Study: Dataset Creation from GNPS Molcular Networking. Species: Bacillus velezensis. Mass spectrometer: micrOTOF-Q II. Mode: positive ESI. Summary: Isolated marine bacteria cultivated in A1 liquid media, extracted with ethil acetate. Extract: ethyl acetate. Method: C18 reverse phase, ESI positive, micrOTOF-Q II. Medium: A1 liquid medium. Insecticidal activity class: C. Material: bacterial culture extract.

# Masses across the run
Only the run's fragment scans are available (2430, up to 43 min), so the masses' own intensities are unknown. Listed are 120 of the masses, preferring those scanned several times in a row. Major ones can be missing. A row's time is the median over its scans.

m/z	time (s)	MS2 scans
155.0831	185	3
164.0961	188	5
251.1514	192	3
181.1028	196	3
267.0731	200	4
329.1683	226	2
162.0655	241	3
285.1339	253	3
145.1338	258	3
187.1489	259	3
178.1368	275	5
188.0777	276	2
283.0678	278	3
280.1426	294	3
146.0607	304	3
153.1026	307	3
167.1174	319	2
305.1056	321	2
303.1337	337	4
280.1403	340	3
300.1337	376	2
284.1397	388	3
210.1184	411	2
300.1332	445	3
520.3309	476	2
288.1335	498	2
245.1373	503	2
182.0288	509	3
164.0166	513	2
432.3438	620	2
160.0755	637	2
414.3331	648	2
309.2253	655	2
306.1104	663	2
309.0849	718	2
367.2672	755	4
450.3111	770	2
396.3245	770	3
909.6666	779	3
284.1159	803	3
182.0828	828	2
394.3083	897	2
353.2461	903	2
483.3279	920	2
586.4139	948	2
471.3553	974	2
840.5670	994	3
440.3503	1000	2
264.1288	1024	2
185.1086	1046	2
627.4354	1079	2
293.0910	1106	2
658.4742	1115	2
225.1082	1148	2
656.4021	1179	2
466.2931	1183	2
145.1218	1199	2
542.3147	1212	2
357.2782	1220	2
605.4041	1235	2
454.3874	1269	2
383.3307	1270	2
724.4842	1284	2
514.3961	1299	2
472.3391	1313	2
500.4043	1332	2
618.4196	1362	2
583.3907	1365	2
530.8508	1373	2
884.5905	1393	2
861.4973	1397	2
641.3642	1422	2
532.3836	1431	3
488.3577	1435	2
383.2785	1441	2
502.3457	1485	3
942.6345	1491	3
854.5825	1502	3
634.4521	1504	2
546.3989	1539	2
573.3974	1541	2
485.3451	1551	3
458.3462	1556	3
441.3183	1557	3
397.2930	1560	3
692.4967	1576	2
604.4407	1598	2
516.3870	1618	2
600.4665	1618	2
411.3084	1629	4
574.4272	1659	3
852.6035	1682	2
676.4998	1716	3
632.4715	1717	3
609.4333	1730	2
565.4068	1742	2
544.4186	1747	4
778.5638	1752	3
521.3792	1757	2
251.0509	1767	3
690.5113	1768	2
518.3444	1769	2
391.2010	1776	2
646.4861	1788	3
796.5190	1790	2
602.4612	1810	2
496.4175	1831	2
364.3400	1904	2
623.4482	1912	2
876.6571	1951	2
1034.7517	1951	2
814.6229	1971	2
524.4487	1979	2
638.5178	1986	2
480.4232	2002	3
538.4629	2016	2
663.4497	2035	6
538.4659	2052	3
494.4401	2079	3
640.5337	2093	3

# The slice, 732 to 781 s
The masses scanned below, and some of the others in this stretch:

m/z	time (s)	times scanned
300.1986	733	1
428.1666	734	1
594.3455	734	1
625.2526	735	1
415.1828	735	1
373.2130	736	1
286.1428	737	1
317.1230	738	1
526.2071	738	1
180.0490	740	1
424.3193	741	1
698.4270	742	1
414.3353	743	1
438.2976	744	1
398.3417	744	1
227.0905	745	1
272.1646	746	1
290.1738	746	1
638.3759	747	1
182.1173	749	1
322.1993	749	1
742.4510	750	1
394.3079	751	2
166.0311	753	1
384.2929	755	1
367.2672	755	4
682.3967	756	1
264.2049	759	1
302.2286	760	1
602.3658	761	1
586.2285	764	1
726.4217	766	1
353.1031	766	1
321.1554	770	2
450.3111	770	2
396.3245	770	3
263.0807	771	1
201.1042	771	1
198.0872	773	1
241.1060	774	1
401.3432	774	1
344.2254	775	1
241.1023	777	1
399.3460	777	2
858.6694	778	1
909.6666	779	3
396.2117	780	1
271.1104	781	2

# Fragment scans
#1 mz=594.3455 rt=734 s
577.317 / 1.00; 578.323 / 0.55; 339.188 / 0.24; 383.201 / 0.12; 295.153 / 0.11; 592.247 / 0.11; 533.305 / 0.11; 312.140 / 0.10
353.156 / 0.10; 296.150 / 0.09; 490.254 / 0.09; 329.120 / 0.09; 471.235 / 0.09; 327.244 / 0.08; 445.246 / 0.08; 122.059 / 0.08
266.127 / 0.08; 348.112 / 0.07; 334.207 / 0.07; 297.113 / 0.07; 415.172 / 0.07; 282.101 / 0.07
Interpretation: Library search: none. No formula scored well. Neutral losses: NH3 to 577.317.

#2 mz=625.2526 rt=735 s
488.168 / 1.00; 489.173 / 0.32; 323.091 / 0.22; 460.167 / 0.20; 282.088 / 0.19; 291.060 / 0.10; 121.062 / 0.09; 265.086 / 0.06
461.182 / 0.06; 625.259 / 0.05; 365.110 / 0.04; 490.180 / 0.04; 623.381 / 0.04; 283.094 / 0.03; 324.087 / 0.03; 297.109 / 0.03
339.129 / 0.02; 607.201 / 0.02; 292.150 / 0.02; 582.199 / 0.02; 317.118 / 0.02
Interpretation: Likely formula C36H36N2O8 ([M+H]+, ion C36H37N2O8+). Confidence 0.97.
Peak assignments: 488.168 C28H26NO7+ | 461.182 C30H25N2O3+ | 460.167 C34H22NO+ | 323.091 C19H15O5+ | 291.060 C13H11N2O6+ | 282.088 C20H12NO+ | 265.086 C17H13O3+
Ranked candidates for C36H36N2O8 [M+H]+: Cannabisin D, COc1cc(C2c3cc(O)c(OC)cc3C=C(C(=O)NCCc3ccc(O)cc3)C2C(=O)NCCc2ccc(O)cc2)ccc1O (11%) | COc1cc(C2c3cc(O)c(OC)cc3C(=CC(=O)NCCc3ccc(O)cc3)C2C(=O)NCCc2ccc(O)cc2)ccc1O (5%) | Grossamide or its isomer, COc1cc(C2Oc3c(OC)cc(C=CC(=O)NCCc4ccc(O)cc4)cc3C2C(=O)NCCc2ccc(O)cc2)ccc1O (3%) | COc1cc(C=C(C(=O)NCCc2ccc(O)cc2)C(=Cc2ccc(O)c(OC)c2)C(=O)NCCc2ccc(O)cc2)ccc1O (3%) | none of these (78%)

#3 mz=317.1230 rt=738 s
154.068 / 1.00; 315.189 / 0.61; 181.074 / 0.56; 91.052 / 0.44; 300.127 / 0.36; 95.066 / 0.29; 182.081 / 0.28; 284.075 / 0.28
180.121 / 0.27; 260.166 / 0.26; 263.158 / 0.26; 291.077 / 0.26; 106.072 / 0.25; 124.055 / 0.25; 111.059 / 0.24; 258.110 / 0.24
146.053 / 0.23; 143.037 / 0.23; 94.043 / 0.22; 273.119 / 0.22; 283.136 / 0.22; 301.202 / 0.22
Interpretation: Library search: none. No formula scored well. Neutral losses: H2S to 283.136.

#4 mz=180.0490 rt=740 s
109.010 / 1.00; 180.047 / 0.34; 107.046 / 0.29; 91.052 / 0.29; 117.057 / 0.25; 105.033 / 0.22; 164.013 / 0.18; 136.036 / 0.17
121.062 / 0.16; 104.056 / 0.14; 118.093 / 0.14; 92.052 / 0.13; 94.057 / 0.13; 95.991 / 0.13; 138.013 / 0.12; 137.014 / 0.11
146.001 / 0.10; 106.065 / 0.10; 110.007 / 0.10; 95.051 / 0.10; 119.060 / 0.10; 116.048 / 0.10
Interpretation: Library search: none. Tentative formulas, best first: C9H10NOS+, score 0.64. If right, neutral C9H9NOS, [M+H]+. Under C9H10NOS+: assigned product ions: 116.048 C8H6N+, 110.007 C5H4NS+, 109.010 C6H5S+, 106.065 C7H8N+, 105.033 C7H5O+, 95.991 C4H2NS+, 91.052 C7H7+.

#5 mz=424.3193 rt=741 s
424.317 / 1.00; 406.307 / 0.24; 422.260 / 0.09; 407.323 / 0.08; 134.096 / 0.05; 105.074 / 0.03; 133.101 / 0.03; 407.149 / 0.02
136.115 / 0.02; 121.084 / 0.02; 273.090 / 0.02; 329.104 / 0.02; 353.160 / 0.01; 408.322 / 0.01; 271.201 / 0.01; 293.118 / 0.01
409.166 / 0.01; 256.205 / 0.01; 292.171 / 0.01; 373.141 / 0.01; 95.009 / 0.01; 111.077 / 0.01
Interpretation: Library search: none. No formula scored well. Neutral losses: H2O to 406.307. Fragments with one fitting formula: 121.084 C5H13O3+.

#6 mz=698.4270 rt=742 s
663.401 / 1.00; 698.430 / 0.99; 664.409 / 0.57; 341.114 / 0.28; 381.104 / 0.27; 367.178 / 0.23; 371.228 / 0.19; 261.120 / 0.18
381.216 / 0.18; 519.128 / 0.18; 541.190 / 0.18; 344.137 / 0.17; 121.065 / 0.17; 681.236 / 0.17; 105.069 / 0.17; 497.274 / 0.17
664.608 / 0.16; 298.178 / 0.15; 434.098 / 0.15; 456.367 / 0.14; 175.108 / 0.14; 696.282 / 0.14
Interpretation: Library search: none. Tentative formulas, best first: C33H65NO12P+, score 0.13.

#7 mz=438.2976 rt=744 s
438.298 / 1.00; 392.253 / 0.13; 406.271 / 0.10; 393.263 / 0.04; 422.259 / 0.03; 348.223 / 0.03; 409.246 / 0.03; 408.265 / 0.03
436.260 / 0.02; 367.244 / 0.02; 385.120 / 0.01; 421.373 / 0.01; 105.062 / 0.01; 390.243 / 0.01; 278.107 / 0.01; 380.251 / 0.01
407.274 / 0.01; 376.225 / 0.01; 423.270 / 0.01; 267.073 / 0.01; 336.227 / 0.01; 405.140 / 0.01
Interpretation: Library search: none. No formula scored well. Neutral losses: CH4O to 406.271, C2H6O to 392.253.

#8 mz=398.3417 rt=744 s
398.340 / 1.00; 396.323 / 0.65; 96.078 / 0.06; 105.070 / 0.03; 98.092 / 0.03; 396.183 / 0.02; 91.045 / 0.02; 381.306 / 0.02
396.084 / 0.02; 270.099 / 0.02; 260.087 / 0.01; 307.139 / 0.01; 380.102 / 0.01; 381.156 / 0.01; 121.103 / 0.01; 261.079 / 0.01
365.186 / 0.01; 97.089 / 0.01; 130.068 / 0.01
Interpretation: Best ion formula, uncertain: C27H44NO+.

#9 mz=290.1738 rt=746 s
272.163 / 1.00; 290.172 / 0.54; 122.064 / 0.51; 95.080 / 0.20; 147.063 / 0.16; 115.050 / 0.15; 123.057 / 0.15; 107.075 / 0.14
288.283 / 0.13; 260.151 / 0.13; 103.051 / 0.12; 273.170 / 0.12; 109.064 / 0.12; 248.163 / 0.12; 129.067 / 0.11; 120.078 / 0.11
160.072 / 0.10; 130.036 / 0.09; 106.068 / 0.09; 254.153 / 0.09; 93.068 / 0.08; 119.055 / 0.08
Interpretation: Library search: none. No formula scored well. Neutral losses: H2O to 272.163, C2H2O to 248.163.

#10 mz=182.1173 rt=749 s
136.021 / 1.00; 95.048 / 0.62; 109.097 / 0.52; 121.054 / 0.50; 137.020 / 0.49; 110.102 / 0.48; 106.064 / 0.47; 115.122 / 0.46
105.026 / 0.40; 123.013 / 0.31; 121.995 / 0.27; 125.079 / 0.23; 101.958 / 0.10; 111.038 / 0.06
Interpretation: Best ion formula, uncertain: C10H16NO2+. Some main peaks are unassigned, so the spectrum may be mixed.

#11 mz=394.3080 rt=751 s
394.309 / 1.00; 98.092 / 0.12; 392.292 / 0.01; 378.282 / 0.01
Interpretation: Composition C27H40NO+; not identified further.

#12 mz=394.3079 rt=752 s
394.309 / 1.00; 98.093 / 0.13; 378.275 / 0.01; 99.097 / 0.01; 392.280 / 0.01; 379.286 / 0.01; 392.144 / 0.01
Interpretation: Composition C27H40NO+; not identified further.

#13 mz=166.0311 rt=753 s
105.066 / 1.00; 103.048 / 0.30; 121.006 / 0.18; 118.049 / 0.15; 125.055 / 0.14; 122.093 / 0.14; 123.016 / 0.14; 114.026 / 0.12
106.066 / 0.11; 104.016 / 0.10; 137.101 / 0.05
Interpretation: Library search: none. No formula scored well. Fragments with one fitting formula: 103.048 C3H7N2O2+.

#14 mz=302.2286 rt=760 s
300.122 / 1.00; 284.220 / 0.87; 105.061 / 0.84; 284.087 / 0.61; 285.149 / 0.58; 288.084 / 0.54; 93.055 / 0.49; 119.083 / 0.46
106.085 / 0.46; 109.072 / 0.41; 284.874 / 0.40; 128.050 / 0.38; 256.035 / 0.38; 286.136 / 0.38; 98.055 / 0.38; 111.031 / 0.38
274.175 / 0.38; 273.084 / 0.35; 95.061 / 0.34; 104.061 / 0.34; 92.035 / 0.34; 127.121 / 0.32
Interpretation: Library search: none. No formula scored well. Fragments with one fitting formula: 127.121 C7H15N2+, 106.085 C4H12NO2+, 95.061 C5H7N2+.

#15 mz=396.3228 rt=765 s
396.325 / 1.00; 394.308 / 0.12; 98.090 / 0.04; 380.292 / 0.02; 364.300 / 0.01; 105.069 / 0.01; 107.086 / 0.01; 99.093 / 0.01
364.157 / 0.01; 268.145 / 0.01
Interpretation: Likely formula C27H41NO ([M+H]+, ion C27H42NO+).

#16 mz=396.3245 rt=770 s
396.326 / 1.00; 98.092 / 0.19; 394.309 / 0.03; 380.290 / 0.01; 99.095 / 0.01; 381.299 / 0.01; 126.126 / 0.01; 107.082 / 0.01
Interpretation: Composition C27H42NO+; not identified further.

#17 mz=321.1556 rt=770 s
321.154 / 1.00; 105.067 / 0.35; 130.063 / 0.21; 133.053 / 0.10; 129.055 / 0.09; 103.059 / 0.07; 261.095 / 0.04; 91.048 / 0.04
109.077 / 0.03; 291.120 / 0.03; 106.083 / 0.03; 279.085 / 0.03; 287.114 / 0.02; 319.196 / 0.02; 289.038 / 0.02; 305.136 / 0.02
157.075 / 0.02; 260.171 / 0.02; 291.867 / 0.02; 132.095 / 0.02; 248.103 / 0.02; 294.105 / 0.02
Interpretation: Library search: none. Tentative formulas, best first: C15H21N4O4+, score 0.11. Fragments with one fitting formula: 109.077 C6H9N2+.

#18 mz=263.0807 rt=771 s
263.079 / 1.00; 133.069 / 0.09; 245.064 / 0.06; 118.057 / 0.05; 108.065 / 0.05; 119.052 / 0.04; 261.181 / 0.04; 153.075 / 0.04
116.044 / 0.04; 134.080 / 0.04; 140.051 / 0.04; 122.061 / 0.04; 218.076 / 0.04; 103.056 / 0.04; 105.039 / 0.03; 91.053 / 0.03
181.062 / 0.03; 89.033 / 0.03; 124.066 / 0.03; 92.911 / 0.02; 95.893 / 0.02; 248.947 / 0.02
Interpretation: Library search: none. No formula scored well. Neutral losses: C2H8NO4P to 122.061. Fragments with one fitting formula: 134.080 C5H12NO3+, 108.065 C3H10NO3+.

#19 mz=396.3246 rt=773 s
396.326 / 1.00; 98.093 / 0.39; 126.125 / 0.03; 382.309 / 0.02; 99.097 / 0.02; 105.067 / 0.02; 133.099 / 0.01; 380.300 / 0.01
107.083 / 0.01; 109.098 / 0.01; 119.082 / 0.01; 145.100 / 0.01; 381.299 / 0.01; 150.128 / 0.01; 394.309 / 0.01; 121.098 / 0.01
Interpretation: Composition C27H42NO+; not identified further.

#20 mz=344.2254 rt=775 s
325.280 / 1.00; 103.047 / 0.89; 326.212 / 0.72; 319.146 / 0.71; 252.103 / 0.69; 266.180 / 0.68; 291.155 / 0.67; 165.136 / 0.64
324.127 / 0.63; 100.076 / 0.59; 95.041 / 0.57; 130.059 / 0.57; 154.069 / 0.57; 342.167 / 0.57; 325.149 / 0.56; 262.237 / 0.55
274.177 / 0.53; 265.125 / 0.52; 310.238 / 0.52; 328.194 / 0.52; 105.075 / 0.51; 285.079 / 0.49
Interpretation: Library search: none. No formula scored well. Neutral losses: H2O to 326.212, H2S to 310.238, C6H6 to 266.180.

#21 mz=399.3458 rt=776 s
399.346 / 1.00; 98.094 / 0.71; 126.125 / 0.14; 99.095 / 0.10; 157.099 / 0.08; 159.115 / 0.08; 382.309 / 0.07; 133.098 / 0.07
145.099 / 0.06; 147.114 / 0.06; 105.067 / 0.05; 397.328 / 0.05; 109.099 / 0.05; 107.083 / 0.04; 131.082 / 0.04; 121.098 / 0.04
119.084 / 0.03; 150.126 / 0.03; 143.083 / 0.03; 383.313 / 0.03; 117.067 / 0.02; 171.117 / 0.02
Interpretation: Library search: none. No formula scored well. Fragments with one fitting formula: 126.125 C8H16N+, 98.094 C6H12N+.

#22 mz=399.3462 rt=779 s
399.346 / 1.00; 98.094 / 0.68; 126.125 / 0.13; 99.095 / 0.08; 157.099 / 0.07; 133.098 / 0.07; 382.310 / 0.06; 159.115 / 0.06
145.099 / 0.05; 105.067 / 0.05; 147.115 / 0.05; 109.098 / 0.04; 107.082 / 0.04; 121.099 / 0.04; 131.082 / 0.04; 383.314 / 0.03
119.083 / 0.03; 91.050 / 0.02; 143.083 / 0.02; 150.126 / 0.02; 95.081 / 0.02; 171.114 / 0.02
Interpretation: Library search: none. No formula scored well. Fragments with one fitting formula: 126.125 C8H16N+, 98.094 C6H12N+.

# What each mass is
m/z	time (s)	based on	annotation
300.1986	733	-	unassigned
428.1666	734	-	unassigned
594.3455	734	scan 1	unassigned
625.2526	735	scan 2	probably C36H36N2O8 [M+H]+
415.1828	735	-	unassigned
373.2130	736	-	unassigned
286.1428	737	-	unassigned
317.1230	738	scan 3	unassigned
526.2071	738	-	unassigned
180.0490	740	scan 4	unassigned
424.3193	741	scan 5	unassigned
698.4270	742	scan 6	unassigned
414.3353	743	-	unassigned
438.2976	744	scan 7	unassigned
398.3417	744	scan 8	tentatively C27H44NO+
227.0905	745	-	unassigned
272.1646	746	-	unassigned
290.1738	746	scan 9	unassigned
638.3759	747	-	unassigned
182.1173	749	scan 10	tentatively C10H16NO2+ (the spectrum may be mixed)
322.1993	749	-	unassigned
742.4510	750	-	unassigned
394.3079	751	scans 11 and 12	probably C27H40NO+
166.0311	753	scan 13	unassigned
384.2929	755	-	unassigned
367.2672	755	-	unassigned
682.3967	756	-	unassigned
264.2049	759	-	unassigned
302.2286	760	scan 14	unassigned
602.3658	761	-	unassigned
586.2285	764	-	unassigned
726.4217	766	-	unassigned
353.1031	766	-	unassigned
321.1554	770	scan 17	unassigned
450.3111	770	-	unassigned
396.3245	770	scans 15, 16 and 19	probably C27H41NO [M+H]+
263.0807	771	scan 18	unassigned
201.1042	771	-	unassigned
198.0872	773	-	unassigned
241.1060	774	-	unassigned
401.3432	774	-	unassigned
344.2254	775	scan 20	unassigned
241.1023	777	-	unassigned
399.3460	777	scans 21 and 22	unassigned
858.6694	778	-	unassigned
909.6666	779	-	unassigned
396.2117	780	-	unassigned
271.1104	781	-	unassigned